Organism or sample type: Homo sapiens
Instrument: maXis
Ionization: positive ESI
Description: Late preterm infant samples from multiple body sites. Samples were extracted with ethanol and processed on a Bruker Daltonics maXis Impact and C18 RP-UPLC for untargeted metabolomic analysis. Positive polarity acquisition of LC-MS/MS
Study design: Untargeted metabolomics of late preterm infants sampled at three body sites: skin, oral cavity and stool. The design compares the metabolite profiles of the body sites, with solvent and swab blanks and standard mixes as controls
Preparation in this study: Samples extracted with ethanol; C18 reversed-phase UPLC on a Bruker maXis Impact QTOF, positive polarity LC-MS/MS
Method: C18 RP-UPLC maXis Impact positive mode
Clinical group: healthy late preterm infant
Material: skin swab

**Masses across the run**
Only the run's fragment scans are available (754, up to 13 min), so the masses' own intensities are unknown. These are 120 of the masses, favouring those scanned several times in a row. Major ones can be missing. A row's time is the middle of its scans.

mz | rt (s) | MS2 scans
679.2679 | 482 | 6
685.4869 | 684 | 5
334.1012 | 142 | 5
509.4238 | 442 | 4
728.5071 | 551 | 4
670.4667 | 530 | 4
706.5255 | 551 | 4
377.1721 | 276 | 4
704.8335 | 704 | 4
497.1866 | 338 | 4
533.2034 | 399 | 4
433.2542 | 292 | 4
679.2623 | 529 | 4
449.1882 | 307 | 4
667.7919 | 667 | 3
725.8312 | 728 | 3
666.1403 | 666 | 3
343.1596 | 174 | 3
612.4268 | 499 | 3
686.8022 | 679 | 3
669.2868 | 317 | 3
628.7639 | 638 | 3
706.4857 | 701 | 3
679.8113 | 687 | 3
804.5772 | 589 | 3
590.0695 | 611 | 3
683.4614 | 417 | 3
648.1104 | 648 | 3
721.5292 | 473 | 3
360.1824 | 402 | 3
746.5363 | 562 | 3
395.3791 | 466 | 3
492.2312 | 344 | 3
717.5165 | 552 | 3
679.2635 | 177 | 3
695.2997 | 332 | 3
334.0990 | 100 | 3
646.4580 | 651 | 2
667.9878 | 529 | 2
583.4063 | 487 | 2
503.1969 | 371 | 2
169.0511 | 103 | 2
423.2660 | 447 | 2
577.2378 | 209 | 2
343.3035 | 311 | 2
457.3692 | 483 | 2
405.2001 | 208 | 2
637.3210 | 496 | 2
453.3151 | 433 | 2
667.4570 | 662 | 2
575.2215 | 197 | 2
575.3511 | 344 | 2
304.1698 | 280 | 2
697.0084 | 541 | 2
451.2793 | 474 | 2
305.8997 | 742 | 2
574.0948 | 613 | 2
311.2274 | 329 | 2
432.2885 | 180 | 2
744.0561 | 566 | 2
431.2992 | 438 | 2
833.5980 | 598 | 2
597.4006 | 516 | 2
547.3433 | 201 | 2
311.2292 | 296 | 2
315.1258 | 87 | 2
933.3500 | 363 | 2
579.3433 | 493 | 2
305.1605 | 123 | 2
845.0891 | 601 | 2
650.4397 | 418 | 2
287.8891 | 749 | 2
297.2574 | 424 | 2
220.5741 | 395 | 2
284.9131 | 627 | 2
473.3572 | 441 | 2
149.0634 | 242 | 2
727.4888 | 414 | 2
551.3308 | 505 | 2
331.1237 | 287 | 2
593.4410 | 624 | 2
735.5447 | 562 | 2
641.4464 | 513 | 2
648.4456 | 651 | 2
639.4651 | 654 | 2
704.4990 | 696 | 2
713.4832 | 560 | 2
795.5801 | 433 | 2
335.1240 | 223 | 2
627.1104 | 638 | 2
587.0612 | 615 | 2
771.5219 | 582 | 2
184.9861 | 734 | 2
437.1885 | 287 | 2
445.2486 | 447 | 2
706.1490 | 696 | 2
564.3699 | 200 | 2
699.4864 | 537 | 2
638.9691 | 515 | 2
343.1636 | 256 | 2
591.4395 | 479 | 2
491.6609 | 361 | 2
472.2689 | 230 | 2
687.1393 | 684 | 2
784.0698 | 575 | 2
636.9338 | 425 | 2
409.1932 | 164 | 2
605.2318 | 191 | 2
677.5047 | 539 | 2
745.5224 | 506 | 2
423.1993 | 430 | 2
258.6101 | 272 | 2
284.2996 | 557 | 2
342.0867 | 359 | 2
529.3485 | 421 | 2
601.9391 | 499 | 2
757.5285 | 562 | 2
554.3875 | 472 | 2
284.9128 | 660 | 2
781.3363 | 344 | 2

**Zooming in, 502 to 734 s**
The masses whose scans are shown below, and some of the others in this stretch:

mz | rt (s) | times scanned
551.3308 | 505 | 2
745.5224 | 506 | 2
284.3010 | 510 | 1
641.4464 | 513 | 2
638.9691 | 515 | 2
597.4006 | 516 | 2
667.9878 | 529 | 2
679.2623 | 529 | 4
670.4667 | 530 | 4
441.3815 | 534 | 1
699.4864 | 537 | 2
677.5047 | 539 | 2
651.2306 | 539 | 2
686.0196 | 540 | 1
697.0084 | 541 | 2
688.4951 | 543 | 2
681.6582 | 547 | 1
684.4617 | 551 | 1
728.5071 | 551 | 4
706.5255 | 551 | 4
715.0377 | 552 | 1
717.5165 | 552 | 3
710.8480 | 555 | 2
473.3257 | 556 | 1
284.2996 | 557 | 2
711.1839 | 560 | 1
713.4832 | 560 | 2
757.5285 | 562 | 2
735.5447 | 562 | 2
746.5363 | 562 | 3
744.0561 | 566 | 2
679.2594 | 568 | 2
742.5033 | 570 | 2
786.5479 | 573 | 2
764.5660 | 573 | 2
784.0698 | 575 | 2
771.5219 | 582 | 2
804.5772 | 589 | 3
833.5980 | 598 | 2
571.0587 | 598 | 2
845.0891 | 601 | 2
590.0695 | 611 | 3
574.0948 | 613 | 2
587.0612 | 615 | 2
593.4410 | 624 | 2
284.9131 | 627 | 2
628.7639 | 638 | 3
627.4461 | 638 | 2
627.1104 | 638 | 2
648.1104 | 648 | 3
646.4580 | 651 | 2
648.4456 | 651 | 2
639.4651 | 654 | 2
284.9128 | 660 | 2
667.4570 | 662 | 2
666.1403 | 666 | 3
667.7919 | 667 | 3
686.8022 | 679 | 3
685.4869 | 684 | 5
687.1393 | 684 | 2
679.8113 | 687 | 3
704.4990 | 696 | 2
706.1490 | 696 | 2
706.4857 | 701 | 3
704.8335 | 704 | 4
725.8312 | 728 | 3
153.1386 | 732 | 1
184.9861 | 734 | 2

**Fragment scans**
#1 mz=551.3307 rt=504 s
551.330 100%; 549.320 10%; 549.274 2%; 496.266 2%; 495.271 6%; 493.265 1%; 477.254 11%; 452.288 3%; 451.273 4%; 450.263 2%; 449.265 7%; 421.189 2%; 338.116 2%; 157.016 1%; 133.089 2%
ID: C33H44FN2O4+; most likely C33H43FN2O4 as [M+H]+. No structure assigned. This scan alone may not settle the call. Confidence 0.71.
Assigned peaks:
338.116 C20H17FNO3+
421.189 C25H26FN2O3+ (loss of C8H18O)
477.254 C29H34FN2O3+ (loss of C4H10O)
495.271 C29H36FN2O4+ (loss of C4H8)
551.330 precursor
Candidates for C33H43FN2O4 [M+H]+, with the chance of each:
Cc1nc2c(cc(C3CCC(C)(C)CC3)n2C)c(-c2cc(F)c3c(c2C)CCCO3)c1C(OC(C)(C)C)C(=O)O, p=0.27
something else, p=0.73

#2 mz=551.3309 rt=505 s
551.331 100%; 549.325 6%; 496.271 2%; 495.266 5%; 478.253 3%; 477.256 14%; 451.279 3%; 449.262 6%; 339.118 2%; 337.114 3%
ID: C33H44FN2O4+; most likely C33H43FN2O4 as [M+H]+. No structure assigned. Confidence 0.74.
Assigned peaks:
339.118 C19H16FN2O3+
477.256 C29H34FN2O3+ (loss of C4H10O)
495.266 C29H36FN2O4+ (loss of C4H8)
Candidates for C33H43FN2O4 [M+H]+, with the chance of each:
Cc1nc2c(cc(C3CCC(C)(C)CC3)n2C)c(-c2cc(F)c3c(c2C)CCCO3)c1C(OC(C)(C)C)C(=O)O, p=0.43
something else, p=0.57

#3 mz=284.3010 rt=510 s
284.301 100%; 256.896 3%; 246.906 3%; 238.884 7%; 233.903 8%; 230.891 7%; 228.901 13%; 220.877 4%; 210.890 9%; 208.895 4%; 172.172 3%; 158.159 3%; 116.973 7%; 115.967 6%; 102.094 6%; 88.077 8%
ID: Reads as inorganic or metal-containing ion. Confidence 0.80.

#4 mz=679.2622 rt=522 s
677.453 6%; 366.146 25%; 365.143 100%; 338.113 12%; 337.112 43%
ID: Formula candidates: C33H43O15+, score 0.36.

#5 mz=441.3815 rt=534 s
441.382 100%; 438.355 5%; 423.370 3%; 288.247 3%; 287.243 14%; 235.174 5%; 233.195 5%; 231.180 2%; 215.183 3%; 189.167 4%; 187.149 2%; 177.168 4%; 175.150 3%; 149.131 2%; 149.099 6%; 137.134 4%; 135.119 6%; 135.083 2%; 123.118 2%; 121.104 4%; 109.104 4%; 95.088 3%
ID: Mass differences fit H2O to 423.370. Small ions: 137.134 C10H17+, 135.119 C10H15+, 123.118 C9H15+.

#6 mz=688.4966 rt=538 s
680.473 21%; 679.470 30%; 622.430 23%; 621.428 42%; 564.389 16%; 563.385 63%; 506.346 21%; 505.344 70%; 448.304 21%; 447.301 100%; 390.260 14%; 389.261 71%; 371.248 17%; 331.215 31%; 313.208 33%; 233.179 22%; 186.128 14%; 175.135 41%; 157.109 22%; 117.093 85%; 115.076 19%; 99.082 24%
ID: Tentative composition C37H70NO10+. Another ion of the same compound would help confirm this. Confidence 0.57.
Assigned peaks:
99.082 C6H11O+
115.076 C6H11O2+
117.093 C6H13O2+
186.128 C13H16N+
447.301 C23H43O8+
505.344 C26H49O9+ (loss of C11H21NO)
563.385 C29H55O10+ (loss of C8H15N)
622.430 C35H60NO8+

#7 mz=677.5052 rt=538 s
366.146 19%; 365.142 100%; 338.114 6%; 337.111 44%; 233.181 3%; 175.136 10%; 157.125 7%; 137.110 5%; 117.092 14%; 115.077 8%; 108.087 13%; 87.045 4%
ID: Tentative composition C37H70N2NaO7+. This scan alone may not settle the call.

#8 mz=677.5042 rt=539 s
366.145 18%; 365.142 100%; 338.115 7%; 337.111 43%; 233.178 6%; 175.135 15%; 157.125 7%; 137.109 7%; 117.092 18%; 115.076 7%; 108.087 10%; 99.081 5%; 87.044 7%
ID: Tentative composition C37H70N2NaO7+. This scan alone may not settle the call.

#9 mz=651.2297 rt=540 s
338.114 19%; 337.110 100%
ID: Formula candidates: C31H39O15+, score 0.28.

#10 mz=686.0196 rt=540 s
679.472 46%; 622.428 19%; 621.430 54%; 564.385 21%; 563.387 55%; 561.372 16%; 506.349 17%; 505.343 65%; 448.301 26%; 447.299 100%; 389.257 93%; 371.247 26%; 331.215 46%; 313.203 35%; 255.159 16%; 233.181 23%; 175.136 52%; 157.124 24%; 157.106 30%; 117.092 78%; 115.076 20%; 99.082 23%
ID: Unknown.

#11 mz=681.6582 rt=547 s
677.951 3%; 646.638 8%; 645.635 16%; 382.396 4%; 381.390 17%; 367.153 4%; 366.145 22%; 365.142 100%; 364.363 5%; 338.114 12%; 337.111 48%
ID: Tentative composition C42H85N2O4+. This scan alone may not settle the call.

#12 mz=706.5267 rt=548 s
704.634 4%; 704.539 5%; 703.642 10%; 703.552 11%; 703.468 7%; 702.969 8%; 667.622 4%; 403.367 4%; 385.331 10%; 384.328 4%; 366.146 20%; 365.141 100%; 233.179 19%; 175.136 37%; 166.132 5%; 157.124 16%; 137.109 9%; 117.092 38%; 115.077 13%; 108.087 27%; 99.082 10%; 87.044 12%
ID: Tentative composition C41H73NO6P+. Another ion of the same compound would help confirm this.

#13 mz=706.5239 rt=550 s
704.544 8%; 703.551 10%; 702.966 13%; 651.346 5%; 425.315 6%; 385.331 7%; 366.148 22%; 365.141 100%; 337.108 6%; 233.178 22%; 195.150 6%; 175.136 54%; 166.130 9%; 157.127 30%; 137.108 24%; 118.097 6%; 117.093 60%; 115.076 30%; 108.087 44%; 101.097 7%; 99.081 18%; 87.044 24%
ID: Tentative composition C41H73NO6P+. Another ion of the same compound would help confirm this. Confidence 0.56.
Assigned peaks:
87.044 C4H7O2+
99.081 C6H11O+
101.097 C6H13O+
115.076 C6H11O2+
117.093 C6H13O2+

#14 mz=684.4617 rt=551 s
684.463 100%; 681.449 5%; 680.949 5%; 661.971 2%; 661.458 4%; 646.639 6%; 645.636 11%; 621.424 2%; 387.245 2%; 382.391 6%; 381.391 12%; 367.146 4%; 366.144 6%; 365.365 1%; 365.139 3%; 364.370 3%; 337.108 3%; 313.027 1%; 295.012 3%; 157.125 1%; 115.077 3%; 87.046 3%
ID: Small ions: 115.077 C6H11O2+, 87.046 C4H7O2+.

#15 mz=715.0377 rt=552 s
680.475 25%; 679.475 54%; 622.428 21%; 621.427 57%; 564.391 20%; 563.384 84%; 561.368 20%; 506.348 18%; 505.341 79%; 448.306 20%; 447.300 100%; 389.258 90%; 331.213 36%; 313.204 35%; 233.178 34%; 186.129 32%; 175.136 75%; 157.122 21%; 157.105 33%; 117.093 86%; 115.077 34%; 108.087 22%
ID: Small ions: 117.093 C6H13O2+.

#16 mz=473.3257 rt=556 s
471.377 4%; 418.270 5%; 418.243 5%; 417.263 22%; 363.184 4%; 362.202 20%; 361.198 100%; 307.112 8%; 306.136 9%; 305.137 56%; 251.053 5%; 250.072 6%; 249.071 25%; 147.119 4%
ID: Mass differences fit C4H8 to 417.263. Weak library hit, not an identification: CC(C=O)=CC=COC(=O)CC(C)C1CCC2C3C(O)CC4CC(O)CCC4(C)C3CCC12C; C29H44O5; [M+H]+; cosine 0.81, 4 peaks.

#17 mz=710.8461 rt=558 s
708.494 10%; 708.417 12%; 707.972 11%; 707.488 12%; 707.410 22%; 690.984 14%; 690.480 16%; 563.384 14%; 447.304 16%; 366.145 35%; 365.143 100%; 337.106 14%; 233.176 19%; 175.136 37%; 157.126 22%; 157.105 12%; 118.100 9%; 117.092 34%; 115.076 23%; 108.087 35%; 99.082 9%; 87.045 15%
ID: Small ions: 118.100 C4H12N3O+, 87.045 C4H7O2+.

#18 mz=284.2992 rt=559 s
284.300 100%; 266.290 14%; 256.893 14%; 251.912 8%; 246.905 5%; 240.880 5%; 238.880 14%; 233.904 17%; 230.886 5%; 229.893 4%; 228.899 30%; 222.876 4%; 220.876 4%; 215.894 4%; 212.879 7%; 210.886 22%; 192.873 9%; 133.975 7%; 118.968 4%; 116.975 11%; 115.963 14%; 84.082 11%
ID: Reads as inorganic or metal-containing ion. Confidence 0.80.

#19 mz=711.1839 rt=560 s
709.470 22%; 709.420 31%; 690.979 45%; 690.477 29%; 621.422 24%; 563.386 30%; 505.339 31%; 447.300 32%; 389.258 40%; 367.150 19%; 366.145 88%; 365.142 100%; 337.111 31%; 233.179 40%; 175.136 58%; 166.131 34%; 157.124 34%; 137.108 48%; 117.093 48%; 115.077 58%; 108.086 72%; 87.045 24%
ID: Small ions: 157.124 C9H17O2+, 117.093 C6H13O2+, 115.077 C6H11O2+, 87.045 C4H7O2+.

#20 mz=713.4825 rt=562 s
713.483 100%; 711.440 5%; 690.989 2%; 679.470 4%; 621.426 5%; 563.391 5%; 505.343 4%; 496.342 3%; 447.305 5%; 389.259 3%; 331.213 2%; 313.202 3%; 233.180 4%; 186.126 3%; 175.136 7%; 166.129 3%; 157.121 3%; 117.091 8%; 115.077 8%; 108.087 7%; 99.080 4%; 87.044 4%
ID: Small ions: 115.077 C6H11O2+, 87.044 C4H7O2+.

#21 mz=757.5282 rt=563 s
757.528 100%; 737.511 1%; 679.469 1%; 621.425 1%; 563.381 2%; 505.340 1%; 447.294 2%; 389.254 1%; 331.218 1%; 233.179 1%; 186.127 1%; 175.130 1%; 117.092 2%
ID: Tentative composition C42H75N2NaO6P+. Another ion of the same compound would help confirm this. Confidence 0.85.
Assigned peaks:
117.092 C6H13O2+
757.528 precursor

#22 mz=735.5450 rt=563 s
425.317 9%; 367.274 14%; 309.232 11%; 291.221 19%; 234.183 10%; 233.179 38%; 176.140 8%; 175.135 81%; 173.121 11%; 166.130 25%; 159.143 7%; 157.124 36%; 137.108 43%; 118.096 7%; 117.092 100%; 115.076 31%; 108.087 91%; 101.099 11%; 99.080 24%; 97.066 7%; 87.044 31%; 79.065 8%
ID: Tentative composition C42H76N2O6P+. This scan alone may not settle the call. Confidence 0.81.
Assigned peaks:
87.044 C4H7O2+
97.066 C6H9O+
99.080 C6H11O+
115.076 C6H11O2+
117.092 C6H13O2+
157.124 C9H17O2+

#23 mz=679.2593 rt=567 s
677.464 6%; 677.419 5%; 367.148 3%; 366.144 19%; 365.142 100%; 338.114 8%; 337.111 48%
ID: Formula candidates: C33H43O15+, score 0.32; C31H44NaO15+, score 0.08.

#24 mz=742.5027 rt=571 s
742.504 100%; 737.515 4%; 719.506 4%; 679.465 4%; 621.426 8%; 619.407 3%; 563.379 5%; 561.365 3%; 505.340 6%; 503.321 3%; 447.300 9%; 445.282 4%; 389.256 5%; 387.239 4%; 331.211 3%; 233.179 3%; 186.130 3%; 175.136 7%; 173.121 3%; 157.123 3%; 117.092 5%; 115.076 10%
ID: Formula candidates: C40H73NO9P+, score 0.36.

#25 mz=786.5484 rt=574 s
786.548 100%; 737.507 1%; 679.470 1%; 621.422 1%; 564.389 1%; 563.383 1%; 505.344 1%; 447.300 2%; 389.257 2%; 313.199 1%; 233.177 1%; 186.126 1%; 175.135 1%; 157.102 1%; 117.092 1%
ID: A weak lead: PC O-36:6, C44H78NO7P, [M+Na]+. Another ion of the same compound would help confirm this. Confidence 0.69.
Assigned peaks:
117.092 C6H13O2+
157.102 C12H13+
175.135 C9H19O3+
233.177 C12H25O4+
786.548 precursor

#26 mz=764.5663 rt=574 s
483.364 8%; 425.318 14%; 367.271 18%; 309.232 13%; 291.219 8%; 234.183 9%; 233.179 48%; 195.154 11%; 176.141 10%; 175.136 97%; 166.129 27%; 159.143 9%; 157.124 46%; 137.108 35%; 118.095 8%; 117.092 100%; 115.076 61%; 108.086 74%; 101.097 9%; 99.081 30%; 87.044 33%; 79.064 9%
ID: Appears at about the same time as scan 25, and the two masses fit one molecule, C44H78NO7P, as [M+Na]+ there and [M+H]+ here. A weak lead: PC O-36:6, C44H78NO7P, [M+H]+. This scan alone may not settle the call. Confidence 0.59.
Assigned peaks:
87.044 C4H7O2+
99.081 C6H11O+
101.097 C6H13O+
115.076 C6H11O2+
117.092 C6H13O2+
157.124 C9H17O2+
425.318 C25H46O3P+

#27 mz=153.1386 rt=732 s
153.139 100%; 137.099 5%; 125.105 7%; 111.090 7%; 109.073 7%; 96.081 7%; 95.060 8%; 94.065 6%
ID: Ion formula C9H17N2+; adduct and structure open. Confidence 1.00.
Assigned peaks:
94.065 C6H8N+ (loss of C3H9N)
95.060 C5H7N2+ (loss of C4H10)
96.081 C6H10N+ (loss of C3H7N)
111.090 C6H11N2+ (loss of C3H6)
153.139 precursor

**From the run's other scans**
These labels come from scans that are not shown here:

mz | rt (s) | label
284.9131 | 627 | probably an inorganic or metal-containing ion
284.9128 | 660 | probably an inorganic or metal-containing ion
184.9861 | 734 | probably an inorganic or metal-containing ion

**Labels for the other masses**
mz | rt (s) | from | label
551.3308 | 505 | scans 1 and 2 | probably C33H43FN2O4 [M+H]+
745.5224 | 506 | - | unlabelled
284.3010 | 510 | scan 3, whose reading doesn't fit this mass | unlabelled
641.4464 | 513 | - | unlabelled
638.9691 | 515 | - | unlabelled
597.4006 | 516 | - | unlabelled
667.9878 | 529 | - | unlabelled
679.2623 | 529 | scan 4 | unlabelled
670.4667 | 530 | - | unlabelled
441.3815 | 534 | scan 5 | unlabelled
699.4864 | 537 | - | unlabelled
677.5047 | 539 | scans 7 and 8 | tentatively C37H70N2NaO7+
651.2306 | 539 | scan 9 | unlabelled
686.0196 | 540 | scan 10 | unlabelled
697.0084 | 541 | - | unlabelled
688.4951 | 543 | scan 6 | tentatively C37H70NO10+
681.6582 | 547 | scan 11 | tentatively C42H85N2O4+
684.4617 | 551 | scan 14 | unlabelled
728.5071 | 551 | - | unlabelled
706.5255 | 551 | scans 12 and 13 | tentatively C41H73NO6P+
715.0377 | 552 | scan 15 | unlabelled
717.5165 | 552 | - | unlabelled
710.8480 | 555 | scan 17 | unlabelled
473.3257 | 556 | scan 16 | unlabelled
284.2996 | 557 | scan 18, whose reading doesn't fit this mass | unlabelled
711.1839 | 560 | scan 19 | unlabelled
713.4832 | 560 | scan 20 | unlabelled
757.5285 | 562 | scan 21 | tentatively C42H75N2NaO6P+
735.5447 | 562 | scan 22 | tentatively C42H76N2O6P+
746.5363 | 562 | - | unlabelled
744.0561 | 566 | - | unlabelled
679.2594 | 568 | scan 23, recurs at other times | unlabelled (perhaps background, or a peak's tail)
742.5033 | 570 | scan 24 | unlabelled
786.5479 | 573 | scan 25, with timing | probably [M+Na]+ of the molecule that gives 764.5660 (tentatively PC O-36:6)
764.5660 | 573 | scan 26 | tentatively PC O-36:6, C44H78NO7P [M+H]+
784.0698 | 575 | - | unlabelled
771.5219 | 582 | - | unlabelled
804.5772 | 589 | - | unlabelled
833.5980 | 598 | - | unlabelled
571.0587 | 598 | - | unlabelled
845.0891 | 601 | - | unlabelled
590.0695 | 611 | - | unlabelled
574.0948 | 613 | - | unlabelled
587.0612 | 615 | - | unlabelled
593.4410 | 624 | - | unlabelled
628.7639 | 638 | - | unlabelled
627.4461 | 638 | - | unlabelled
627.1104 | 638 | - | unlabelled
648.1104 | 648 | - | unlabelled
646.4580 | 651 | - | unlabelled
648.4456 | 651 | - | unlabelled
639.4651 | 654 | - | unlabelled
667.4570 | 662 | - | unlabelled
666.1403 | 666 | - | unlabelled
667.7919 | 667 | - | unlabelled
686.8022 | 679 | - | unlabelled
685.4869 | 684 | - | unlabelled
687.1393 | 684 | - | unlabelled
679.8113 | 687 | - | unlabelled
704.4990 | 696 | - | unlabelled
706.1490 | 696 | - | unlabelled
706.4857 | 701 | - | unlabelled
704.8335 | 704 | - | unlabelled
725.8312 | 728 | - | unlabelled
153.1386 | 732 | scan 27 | C9H17N2+

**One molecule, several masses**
- At 573 s, 2 masses probably come from one molecule, tentatively PC O-36:6 (C44H78NO7P): 764.5660 [M+H]+ and 786.5479 [M+Na]+.